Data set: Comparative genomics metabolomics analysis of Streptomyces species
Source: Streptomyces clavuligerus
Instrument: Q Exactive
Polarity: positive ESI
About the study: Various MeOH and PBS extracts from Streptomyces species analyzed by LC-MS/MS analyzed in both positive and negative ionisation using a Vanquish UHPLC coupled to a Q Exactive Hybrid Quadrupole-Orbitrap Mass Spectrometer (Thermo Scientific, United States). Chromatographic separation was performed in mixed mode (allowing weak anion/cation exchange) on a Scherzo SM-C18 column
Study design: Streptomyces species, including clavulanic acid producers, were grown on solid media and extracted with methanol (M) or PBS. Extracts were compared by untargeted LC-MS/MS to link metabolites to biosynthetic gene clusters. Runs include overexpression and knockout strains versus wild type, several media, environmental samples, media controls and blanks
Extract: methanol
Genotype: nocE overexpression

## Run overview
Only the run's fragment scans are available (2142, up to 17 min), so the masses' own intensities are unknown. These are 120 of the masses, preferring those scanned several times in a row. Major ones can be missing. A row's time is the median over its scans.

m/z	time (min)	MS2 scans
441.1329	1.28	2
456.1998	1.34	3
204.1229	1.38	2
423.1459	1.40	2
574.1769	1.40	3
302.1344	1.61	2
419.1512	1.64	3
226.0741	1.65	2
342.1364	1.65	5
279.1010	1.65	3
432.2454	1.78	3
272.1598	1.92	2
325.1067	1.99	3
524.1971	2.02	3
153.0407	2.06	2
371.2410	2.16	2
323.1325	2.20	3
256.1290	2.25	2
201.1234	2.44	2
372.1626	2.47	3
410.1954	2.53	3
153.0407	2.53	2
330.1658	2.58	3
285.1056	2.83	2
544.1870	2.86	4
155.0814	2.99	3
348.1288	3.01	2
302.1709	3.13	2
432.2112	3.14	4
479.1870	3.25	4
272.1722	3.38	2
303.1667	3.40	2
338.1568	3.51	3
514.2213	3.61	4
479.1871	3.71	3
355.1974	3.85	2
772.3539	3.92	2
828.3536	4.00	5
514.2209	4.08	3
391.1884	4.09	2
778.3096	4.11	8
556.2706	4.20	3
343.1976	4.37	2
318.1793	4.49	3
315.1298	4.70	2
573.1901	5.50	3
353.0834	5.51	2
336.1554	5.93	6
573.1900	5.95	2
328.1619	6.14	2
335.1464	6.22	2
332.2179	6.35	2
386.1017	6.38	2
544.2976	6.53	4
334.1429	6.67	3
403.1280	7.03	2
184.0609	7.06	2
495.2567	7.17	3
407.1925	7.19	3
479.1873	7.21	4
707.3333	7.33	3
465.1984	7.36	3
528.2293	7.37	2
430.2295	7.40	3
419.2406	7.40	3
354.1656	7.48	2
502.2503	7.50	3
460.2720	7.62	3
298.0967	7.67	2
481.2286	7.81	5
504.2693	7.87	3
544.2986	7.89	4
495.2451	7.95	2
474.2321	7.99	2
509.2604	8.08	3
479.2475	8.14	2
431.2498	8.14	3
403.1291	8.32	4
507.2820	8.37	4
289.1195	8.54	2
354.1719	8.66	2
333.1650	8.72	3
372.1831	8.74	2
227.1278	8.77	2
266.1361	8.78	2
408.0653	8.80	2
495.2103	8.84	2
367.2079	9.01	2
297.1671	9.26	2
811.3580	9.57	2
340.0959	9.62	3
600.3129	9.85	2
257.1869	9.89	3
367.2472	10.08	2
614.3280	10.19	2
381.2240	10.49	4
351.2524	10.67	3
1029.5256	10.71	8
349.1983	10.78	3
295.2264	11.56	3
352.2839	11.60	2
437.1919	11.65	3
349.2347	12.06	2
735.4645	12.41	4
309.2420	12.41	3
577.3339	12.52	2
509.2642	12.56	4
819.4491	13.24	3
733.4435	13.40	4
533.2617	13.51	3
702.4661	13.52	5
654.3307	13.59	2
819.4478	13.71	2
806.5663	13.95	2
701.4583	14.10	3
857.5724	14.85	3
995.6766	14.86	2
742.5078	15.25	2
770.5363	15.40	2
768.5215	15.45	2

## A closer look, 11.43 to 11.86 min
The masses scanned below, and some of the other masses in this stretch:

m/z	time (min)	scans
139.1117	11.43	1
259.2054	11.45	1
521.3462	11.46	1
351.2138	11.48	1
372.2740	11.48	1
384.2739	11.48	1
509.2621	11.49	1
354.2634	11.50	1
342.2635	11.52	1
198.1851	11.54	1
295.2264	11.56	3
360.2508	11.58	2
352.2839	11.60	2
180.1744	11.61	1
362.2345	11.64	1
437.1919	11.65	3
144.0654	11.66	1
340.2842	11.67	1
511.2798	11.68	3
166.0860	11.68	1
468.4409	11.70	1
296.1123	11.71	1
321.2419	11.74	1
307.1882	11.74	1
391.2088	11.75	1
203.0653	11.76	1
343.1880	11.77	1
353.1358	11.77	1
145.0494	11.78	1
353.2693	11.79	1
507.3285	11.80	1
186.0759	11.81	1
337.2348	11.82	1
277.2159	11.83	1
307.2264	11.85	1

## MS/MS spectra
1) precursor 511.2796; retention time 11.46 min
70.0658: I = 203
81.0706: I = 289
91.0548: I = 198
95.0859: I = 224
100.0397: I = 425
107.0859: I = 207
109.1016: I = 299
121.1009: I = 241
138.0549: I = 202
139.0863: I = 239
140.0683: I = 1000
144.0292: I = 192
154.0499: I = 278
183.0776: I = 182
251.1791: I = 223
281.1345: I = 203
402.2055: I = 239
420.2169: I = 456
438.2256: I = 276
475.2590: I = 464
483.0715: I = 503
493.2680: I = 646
Ion C29H39N2O6+, likely [M+H]+ of C29H38N2O6; structure open. Confidence 0.96.
Peak assignments:
70.0658 C4H8N+
81.0706 C6H9+
91.0548 C7H7+
95.0859 C7H11+
100.0397 C4H6NO2+
107.0859 C8H11+
109.1016 C8H13+
121.1009 C9H13+
138.0549 C7H8NO2+
139.0863 C7H11N2O+
144.0292 C5H6NO4+
154.0499 C7H8NO3+
183.0776 C8H11N2O3+
251.1791 C19H23+
402.2055 C23H30O6+•
420.2169 C26H30NO4+ loss of C3H9NO2
475.2590 C29H35N2O4+ loss of 2 H2O

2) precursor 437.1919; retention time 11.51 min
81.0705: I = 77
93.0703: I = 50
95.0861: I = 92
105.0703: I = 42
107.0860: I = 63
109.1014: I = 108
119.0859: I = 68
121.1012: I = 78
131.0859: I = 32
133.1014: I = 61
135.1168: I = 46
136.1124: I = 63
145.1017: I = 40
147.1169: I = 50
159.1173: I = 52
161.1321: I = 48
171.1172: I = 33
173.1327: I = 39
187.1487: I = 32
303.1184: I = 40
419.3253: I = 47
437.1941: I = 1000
Ranked ion formulas (unconfirmed): C21H29N2O8+ 0.60. Top candidate: [M+H]+ of C21H28N2O8. If C21H29N2O8+: assigned ions: 303.1184 C12H19N2O7+, 187.1487 C14H19+, 173.1327 C13H17+, 171.1172 C13H15+, 161.1321 C12H17+, 159.1173 C12H15+, 147.1169 C11H15+, 145.1017 C11H13+, 136.1124 C9H14N+, 135.1168 C10H15+, 133.1014 C10H13+, 131.0859 C10H11+, 121.1012 C9H13+, 119.0859 C9H11+, 109.1014 C8H13+, 107.0860 C8H11+, 105.0703 C8H9+, 95.0861 C7H11+, 93.0703 C7H9+, 81.0705 C6H9+. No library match.

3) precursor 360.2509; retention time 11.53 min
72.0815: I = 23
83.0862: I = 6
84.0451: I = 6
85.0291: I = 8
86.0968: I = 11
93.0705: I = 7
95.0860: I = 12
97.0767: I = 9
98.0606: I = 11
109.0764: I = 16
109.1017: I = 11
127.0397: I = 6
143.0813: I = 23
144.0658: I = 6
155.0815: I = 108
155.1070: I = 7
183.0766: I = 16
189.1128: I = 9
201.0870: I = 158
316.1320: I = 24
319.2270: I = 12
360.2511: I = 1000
Ion formula C20H35NNaO3+; adduct and structure open. This ion alone may not settle the call.

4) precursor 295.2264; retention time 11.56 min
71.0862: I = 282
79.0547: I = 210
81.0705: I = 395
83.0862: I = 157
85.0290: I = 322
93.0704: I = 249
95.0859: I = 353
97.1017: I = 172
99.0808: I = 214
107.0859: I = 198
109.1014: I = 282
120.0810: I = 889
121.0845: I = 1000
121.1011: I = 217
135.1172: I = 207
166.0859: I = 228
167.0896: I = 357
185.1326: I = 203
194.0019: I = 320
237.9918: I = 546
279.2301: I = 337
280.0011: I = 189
Small ions: 135.1172 C10H15+, 121.1011 C9H13+, 109.1014 C8H13+, 107.0859 C8H11+, 99.0808 C6H11O+, 97.1017 C7H13+, 95.0859 C7H11+, 93.0704 C7H9+, 85.0290 C4H5O2+, 83.0862 C6H11+, 81.0705 C6H9+, 79.0547 C6H7+, 71.0862 C5H11+. No formula scored well. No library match.

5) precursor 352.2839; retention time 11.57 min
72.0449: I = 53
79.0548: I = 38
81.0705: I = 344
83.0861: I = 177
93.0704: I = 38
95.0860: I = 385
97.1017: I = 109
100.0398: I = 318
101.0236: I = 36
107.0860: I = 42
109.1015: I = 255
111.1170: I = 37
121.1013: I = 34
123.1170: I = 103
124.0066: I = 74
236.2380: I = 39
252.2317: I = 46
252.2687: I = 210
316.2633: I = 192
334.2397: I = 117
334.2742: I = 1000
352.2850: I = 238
Ion formula C21H38NO3+; adduct and structure open. Confidence 1.00. Likely class: Fatty Acyls.
Peak assignments:
72.0449 C3H6NO+
81.0705 C6H9+
83.0861 C6H11+
95.0860 C7H11+
97.1017 C7H13+
100.0398 C4H6NO2+
107.0860 C8H11+
109.1015 C8H13+
123.1170 C9H15+
252.2687 C17H34N+
316.2633 C21H34NO+ loss of 2 H2O
334.2742 C21H36NO2+ loss of H2O
352.2850 C21H38NO3+ precursor

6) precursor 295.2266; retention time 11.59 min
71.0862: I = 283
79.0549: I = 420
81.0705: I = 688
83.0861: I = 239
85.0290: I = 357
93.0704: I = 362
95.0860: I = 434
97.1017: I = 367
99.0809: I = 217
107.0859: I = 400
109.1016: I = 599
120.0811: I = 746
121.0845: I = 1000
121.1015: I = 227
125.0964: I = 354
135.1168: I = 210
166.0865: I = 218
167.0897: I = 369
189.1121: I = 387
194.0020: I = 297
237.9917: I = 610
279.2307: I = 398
Small ions: 135.1168 C10H15+, 125.0964 C8H13O+, 121.1015 C9H13+, 109.1016 C8H13+, 107.0859 C8H11+, 99.0809 C6H11O+, 97.1017 C7H13+, 95.0860 C7H11+, 93.0704 C7H9+, 85.0290 C4H5O2+, 83.0861 C6H11+, 81.0705 C6H9+, 79.0549 C6H7+, 71.0862 C5H11+. No formula scored well. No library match.

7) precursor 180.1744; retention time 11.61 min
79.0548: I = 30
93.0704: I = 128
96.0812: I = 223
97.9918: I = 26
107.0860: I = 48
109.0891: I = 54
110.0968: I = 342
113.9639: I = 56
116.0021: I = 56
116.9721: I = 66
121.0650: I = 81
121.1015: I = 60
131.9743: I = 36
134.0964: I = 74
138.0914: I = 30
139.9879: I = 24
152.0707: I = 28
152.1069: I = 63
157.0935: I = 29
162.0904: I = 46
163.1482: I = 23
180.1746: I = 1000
Ion C12H22N+, likely [M+H]+ of C12H21N; structure open. Confidence 0.82.
Peak assignments:
79.0548 C6H7+
93.0704 C7H9+ loss of C5H13N
96.0812 C6H10N+ loss of C6H12
107.0860 C8H11+ loss of C4H11N
110.0968 C7H12N+ loss of C5H10
121.1015 C9H13+ loss of C3H9N
163.1482 C12H19+ loss of NH3
180.1746 C12H22N+ precursor

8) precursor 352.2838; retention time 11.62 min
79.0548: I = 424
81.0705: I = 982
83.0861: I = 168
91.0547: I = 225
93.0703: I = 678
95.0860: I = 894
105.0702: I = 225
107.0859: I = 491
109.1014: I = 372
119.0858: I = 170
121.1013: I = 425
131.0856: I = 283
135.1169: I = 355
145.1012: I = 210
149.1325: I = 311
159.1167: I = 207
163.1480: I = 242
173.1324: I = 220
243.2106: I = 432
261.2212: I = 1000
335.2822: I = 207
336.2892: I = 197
Ion formula C21H38NO3+; adduct and structure open. Confidence 0.98.
Peak assignments:
79.0548 C6H7+
81.0705 C6H9+
83.0861 C6H11+
91.0547 C7H7+
93.0703 C7H9+
95.0860 C7H11+
105.0702 C8H9+
107.0859 C8H11+
109.1014 C8H13+
119.0858 C9H11+
121.1013 C9H13+
131.0856 C10H11+
135.1169 C10H15+
145.1012 C11H13+
149.1325 C11H17+
159.1167 C12H15+
163.1480 C12H19+
173.1324 C13H17+
243.2106 C18H27+
261.2212 C18H29O+ loss of C3H9NO2
335.2822 C21H37NO2+•

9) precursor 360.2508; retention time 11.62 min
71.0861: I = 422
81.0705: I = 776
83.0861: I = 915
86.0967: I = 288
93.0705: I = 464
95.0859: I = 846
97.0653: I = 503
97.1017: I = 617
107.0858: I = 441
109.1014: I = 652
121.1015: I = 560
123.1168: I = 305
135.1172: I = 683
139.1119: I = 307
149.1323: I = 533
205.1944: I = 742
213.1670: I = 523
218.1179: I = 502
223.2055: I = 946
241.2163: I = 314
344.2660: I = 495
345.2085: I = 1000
Tentative composition C20H35NNaO3+. This ion alone may not settle the call. Confidence 0.68.
Peak assignments:
71.0861 C5H11+
81.0705 C6H9+
83.0861 C6H11+
86.0967 C5H12N+
93.0705 C7H9+
95.0859 C7H11+
97.0653 C6H9O+
97.1017 C7H13+
107.0858 C8H11+
109.1014 C8H13+
121.1015 C9H13+
123.1168 C9H15+
135.1172 C10H15+
139.1119 C9H15O+
149.1323 C11H17+
223.2055 C15H27O+
241.2163 C15H29O2+

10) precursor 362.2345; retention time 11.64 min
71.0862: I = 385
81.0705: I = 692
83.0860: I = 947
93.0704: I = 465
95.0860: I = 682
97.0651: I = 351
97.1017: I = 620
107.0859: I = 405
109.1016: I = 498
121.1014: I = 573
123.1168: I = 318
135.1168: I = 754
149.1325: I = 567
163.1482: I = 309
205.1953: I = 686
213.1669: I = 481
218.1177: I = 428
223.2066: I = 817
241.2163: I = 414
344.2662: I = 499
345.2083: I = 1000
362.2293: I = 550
Neutral losses: NH3 to 345.2083. Small ions: 163.1482 C12H19+, 149.1325 C11H17+, 135.1168 C10H15+, 123.1168 C9H15+, 121.1014 C9H13+, 109.1016 C8H13+, 107.0859 C8H11+, 97.1017 C7H13+, 97.0651 C6H9O+, 95.0860 C7H11+, 93.0704 C7H9+, 83.0860 C6H11+, 81.0705 C6H9+, 71.0862 C5H11+. No formula scored well. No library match.

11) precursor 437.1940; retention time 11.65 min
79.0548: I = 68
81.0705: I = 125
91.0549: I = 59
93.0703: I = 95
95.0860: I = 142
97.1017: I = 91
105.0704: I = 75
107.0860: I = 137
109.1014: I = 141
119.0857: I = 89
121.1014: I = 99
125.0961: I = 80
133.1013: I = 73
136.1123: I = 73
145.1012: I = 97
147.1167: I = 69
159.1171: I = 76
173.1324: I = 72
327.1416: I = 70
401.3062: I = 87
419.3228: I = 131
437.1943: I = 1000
Tentative composition C24H30NaO6+. A better scan would help confirm this. Confidence 0.52.
Possible structures for C24H30O6 [M+Na]+ (probability):
Eplerenone, COC(=O)C1CC2=CC(=O)CCC2(C)C23OC2CC2(C)C(CCC24CCC(=O)O4)C13: 0.11
not listed: 0.89
Peak assignments:
79.0548 C6H7+
81.0705 C6H9+
91.0549 C7H7+
93.0703 C7H9+
95.0860 C7H11+
97.1017 C7H13+
105.0704 C8H9+
107.0860 C8H11+
109.1014 C8H13+
119.0857 C9H11+
121.1014 C9H13+
125.0961 C8H13O+
133.1013 C10H13+
145.1012 C11H13+
147.1167 C11H15+
159.1171 C12H15+
173.1324 C13H17+
437.1943 C24H30NaO6+ precursor

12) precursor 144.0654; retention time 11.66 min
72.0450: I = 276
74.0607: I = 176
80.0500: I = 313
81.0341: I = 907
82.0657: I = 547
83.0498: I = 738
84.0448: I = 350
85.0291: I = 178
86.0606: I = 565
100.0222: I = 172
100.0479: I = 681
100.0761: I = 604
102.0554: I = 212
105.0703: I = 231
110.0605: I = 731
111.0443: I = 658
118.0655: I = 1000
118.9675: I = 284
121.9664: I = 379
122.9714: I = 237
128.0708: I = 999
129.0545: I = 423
Ion formula C6H10NO3+; adduct and structure open.

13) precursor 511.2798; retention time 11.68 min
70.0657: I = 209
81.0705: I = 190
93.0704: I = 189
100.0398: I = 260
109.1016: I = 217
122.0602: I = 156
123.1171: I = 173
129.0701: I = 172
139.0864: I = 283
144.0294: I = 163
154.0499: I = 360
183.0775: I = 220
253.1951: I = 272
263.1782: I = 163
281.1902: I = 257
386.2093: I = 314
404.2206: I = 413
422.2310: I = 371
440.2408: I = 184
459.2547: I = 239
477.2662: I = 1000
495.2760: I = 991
Ion C29H39N2O6+, likely [M+H]+ of C29H38N2O6; structure open. A better scan would help confirm this. Confidence 0.91.
Peak assignments:
70.0657 C4H8N+
81.0705 C6H9+
93.0704 C7H9+
100.0398 C4H6NO2+
109.1016 C8H13+
122.0602 C7H8NO+
123.1171 C9H15+
129.0701 C10H9+
139.0864 C7H11N2O+
144.0294 C5H6NO4+
154.0499 C7H8NO3+
183.0775 C8H11N2O3+
253.1951 C19H25+
281.1902 C20H25O+
386.2093 C23H30O5+•
404.2206 C23H32O6+•

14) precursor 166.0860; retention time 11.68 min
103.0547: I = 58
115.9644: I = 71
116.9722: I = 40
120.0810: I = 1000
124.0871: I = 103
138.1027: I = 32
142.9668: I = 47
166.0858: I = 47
Ion formula C9H12NO2+; adduct and structure open. Confidence 1.00. Likely class: Carboxylic acids and derivatives.
Peak assignments:
103.0547 C8H7+ loss of CH5NO2
120.0810 C8H10N+ loss of CH2O2
166.0858 C9H12NO2+ precursor

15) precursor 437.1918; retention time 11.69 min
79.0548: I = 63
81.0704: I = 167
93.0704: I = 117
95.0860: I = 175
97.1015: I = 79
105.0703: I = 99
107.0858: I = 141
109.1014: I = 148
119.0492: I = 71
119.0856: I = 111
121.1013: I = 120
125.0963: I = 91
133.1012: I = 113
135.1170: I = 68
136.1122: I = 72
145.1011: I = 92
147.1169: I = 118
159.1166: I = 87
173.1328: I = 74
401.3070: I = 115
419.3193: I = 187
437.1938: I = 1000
Small ions: 173.1328 C13H17+, 159.1166 C12H15+, 147.1169 C11H15+, 145.1011 C11H13+, 136.1122 C9H14N+, 135.1170 C10H15+, 133.1012 C10H13+, 125.0963 C8H13O+, 121.1013 C9H13+, 119.0856 C9H11+, 109.1014 C8H13+, 107.0858 C8H11+, 105.0703 C8H9+, 97.1015 C7H13+, 95.0860 C7H11+, 93.0704 C7H9+, 81.0704 C6H9+, 79.0548 C6H7+. No formula scored well. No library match.

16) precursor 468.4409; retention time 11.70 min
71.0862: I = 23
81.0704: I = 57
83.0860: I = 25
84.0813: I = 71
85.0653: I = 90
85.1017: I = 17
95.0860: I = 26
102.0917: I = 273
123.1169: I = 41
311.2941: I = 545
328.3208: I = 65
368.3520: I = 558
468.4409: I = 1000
[M+H]+ of C29H57NO3; probably CCCCCCCCCCCCCCCCCC(=O)OCCN1C(C)(C)CC(O)CC1(C)C or a near isomer. Confidence 0.71. Likely class: Fatty Acyls.
Peak assignments:
71.0862 C5H11+
81.0704 C6H9+
83.0860 C6H11+
84.0813 C5H10N+
85.0653 C5H9O+
95.0860 C7H11+
102.0917 C5H12NO+
123.1169 C9H15+
311.2941 C20H39O2+
328.3208 C20H42NO2+
368.3520 C23H46NO2+
468.4409 C29H58NO3+ precursor

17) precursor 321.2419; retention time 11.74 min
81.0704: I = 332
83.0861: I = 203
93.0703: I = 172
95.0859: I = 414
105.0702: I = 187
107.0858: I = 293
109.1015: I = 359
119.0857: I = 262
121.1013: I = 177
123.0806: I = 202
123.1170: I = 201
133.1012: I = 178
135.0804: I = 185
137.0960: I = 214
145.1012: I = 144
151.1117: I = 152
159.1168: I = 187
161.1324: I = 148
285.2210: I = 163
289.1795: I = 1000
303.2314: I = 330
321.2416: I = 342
[M+H]+ of C20H32O3, probably CC1=C(CCC(C)CC(=O)O)C2(C)CCCC(C)(C)C2C(=O)C1. Confidence 0.76.
Possible structures for C20H32O3 [M+H]+ (probability):
CC1=C(CCC(C)CC(=O)O)C2(C)CCCC(C)(C)C2C(=O)C1: 0.76
CC1=C(CCC(C)CC(=O)O)C2(C)CCCC(C)(C)C2CC1=O: 0.06
not listed: 0.18
Peak assignments:
81.0704 C6H9+
83.0861 C6H11+
93.0703 C7H9+
95.0859 C7H11+
105.0702 C8H9+
107.0858 C8H11+
109.1015 C8H13+
119.0857 C9H11+
121.1013 C9H13+
123.0806 C8H11O+
123.1170 C9H15+
133.1012 C10H13+
135.0804 C9H11O+
137.0960 C9H13O+
145.1012 C11H13+
151.1117 C10H15O+
159.1168 C12H15+
161.1324 C12H17+
285.2210 C20H29O+ loss of 2 H2O
321.2416 C20H33O3+ precursor

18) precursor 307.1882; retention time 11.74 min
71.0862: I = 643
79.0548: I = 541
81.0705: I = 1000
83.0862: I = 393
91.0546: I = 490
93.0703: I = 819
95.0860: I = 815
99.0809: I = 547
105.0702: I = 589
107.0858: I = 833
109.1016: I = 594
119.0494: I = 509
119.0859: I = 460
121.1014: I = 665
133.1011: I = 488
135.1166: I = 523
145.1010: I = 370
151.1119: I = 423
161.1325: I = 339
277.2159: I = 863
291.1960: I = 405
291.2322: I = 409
Tentative composition C16H28NaO4+. A better scan would help confirm this. Confidence 0.72.
Peak assignments:
71.0862 C5H11+
79.0548 C6H7+
81.0705 C6H9+
83.0862 C6H11+
91.0546 C7H7+
93.0703 C7H9+
95.0860 C7H11+
99.0809 C6H11O+
105.0702 C8H9+
107.0858 C8H11+
109.1016 C8H13+
119.0494 C8H7O+
119.0859 C9H11+
121.1014 C9H13+
133.1011 C10H13+
135.1166 C10H15+
145.1010 C11H13+
151.1119 C10H15O+
161.1325 C12H17+

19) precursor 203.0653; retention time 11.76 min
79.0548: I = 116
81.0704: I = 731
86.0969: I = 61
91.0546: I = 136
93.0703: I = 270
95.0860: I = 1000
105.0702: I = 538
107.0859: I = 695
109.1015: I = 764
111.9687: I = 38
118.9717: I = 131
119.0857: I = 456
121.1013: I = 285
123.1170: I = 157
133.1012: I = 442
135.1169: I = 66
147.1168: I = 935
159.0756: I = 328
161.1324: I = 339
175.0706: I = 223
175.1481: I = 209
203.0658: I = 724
Neutral losses: CO to 175.0706, CO2 to 159.0756. Small ions: 91.0546 C7H7+. No formula scored well. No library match.

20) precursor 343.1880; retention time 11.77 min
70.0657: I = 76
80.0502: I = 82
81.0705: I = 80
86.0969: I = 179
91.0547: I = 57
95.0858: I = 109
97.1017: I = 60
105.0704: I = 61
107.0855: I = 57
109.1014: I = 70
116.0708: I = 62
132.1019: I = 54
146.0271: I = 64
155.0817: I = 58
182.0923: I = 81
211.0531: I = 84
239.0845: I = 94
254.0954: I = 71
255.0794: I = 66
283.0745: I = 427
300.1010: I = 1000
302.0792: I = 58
Small ions: 155.0817 C7H11N2O2+, 132.1019 C6H14NO2+, 116.0708 C5H10NO2+, 109.1014 C8H13+, 107.0855 C8H11+, 105.0704 C8H9+, 97.1017 C7H13+, 95.0858 C7H11+, 91.0547 C7H7+, 86.0969 C5H12N+, 81.0705 C6H9+, 80.0502 C5H6N+, 70.0657 C4H8N+. No formula scored well. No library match.

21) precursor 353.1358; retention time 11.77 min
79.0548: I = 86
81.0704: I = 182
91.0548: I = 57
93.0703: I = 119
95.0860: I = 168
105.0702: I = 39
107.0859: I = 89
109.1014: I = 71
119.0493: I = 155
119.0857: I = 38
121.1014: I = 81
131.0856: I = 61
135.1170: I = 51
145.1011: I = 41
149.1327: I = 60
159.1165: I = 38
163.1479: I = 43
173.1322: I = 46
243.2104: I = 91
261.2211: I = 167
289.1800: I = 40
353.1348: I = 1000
Ion C19H22NaO5+, likely [M+Na]+ of C19H22O5; structure open. Confidence 0.84.
Peak assignments:
79.0548 C6H7+
81.0704 C6H9+
91.0548 C7H7+
93.0703 C7H9+
95.0860 C7H11+
105.0702 C8H9+
107.0859 C8H11+
109.1014 C8H13+
119.0493 C8H7O+
119.0857 C9H11+
121.1014 C9H13+
131.0856 C10H11+
135.1170 C10H15+
145.1011 C11H13+
149.1327 C11H17+
159.1165 C12H15+
163.1479 C12H19+
173.1322 C13H17+
353.1348 C19H22NaO5+ precursor

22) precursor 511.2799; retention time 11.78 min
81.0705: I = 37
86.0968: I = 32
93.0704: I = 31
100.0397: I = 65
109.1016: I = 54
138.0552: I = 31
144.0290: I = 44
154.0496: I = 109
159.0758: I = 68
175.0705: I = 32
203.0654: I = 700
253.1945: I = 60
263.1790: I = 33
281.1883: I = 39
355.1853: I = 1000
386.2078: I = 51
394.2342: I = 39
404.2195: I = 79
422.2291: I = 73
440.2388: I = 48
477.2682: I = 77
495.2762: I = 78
Tentative composition C29H39N2O6+. A better scan would help confirm this.

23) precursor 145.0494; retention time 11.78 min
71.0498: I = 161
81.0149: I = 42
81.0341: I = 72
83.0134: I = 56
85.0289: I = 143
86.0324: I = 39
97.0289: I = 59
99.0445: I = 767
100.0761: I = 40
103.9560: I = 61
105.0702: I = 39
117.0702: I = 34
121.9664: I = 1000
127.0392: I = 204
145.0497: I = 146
Ion formula C6H9O4+; adduct and structure open. Confidence 1.00.
Peak assignments:
71.0498 C4H7O+ loss of C2H2O3
81.0341 C5H5O+ loss of CH2O2 + H2O
83.0134 C4H3O2+ loss of C2H6O2
85.0289 C4H5O2+ loss of C2H4O2
97.0289 C5H5O2+ loss of CH4O2
99.0445 C5H7O2+ loss of CH2O2
127.0392 C6H7O3+ loss of H2O
145.0497 C6H9O4+ precursor

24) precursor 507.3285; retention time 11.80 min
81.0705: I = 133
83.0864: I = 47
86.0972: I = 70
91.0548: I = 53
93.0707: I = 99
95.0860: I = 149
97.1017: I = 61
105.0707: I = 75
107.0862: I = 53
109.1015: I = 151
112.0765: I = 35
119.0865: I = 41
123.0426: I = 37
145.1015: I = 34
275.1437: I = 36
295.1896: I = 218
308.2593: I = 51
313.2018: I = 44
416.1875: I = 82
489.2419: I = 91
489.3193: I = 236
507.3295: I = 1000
Neutral losses: H2O to 489.3193. Small ions: 145.1015 C11H13+, 109.1015 C8H13+, 107.0862 C8H11+, 97.1017 C7H13+, 95.0860 C7H11+, 91.0548 C7H7+, 81.0705 C6H9+. No formula scored well. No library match.

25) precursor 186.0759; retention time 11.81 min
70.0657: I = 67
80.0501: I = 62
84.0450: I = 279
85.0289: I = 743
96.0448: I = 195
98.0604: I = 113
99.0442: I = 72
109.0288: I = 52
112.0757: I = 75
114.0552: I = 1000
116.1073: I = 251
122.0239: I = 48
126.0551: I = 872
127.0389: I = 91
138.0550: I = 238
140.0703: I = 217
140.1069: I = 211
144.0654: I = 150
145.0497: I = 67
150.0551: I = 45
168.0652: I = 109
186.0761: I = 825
Ion formula C8H12NO4+; adduct and structure open. Confidence 1.00.
Peak assignments:
70.0657 C4H8N+
80.0501 C5H6N+
84.0450 C4H6NO+
85.0289 C4H5O2+
96.0448 C5H6NO+ loss of C3H6O3
98.0604 C5H8NO+ loss of C3H4O3
99.0442 C5H7O2+ loss of C3H5NO2
109.0288 C6H5O2+ loss of C2H7NO2
112.0757 C6H10NO+ loss of C2H2O3
114.0552 C5H8NO2+ loss of C3H4O2
122.0239 C6H4NO2+
126.0551 C6H8NO2+ loss of C2H4O2
127.0389 C6H7O3+ loss of C2H5NO
138.0550 C7H8NO2+ loss of CH4O2
140.0703 C7H10NO2+ loss of CH2O2
144.0654 C6H10NO3+ loss of C2H2O
145.0497 C6H9O4+ loss of C2H3N
150.0551 C8H8NO2+ loss of 2 H2O
168.0652 C8H10NO3+ loss of H2O
186.0761 C8H12NO4+ precursor

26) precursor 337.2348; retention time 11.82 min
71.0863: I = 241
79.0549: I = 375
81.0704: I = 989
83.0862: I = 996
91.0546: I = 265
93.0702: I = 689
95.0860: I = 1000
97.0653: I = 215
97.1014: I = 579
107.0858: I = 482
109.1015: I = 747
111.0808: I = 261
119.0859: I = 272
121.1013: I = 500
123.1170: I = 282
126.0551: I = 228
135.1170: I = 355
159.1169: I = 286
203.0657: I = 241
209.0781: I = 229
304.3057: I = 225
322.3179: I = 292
Small ions: 135.1170 C10H15+, 126.0551 C6H8NO2+, 123.1170 C9H15+, 121.1013 C9H13+, 119.0859 C9H11+, 111.0808 C7H11O+, 109.1015 C8H13+, 107.0858 C8H11+, 97.1014 C7H13+, 97.0653 C6H9O+, 95.0860 C7H11+, 93.0702 C7H9+, 91.0546 C7H7+, 83.0862 C6H11+, 81.0704 C6H9+, 79.0549 C6H7+. Ranked ion formulas (unconfirmed): C18H34NaO4+ 0.11. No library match.

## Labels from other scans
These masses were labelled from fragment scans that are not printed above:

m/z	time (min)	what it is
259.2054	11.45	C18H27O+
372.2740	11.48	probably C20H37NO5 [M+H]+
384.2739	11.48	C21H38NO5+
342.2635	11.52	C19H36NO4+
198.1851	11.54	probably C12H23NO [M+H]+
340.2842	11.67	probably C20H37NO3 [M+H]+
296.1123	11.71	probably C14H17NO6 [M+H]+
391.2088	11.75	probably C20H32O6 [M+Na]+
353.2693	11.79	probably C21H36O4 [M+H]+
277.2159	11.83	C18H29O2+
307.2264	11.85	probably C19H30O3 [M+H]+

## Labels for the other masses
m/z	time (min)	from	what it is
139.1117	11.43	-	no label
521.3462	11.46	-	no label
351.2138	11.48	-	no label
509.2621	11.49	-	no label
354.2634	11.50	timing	probably [M+H-H2O]+ of the molecule that gives 372.2740 (C20H37NO5)
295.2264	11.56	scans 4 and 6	no label
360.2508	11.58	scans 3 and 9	probably C20H35NNaO3+
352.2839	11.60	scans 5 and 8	C21H38NO3+
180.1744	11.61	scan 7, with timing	probably [M+H-H2O]+ of the molecule that gives 198.1851 (C12H23NO)
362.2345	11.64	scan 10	no label
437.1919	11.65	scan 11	tentatively C24H30NaO6+
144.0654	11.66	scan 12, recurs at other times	probably C6H10NO3+ (perhaps background, or a peak's tail)
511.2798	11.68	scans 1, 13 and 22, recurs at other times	probably C29H38N2O6 [M+H]+ (perhaps background, or a peak's tail)
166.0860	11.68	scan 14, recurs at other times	C9H12NO2+ (perhaps background, or a peak's tail)
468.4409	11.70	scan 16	likely CCCCCCCCCCCCCCCCCC(=O)OCCN1C(C)(C)CC(O)CC1(C)C or an isomer, C29H57NO3 [M+H]+, usually a lab contaminant
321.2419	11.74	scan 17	likely CC1=C(CCC(C)CC(=O)O)C2(C)CCCC(C)(C)C2C(=O)C1, C20H32O3 [M+H]+
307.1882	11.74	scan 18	tentatively C16H28NaO4+
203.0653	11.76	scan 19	no label
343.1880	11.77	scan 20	no label
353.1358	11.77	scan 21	probably C19H22O5 [M+Na]+
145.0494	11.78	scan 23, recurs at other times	C6H9O4+ (perhaps background, or a peak's tail)
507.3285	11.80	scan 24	no label
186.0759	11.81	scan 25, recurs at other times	C8H12NO4+ (perhaps background, or a peak's tail)
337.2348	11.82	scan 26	no label

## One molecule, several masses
- At 11.48 min, 2 masses probably come from one molecule, C20H37NO5: 372.2740 [M+H]+ and 354.2634 [M+H-H2O]+.
- At 11.54 min, 2 masses probably come from one molecule, C12H23NO: 198.1851 [M+H]+ and 180.1744 [M+H-H2O]+.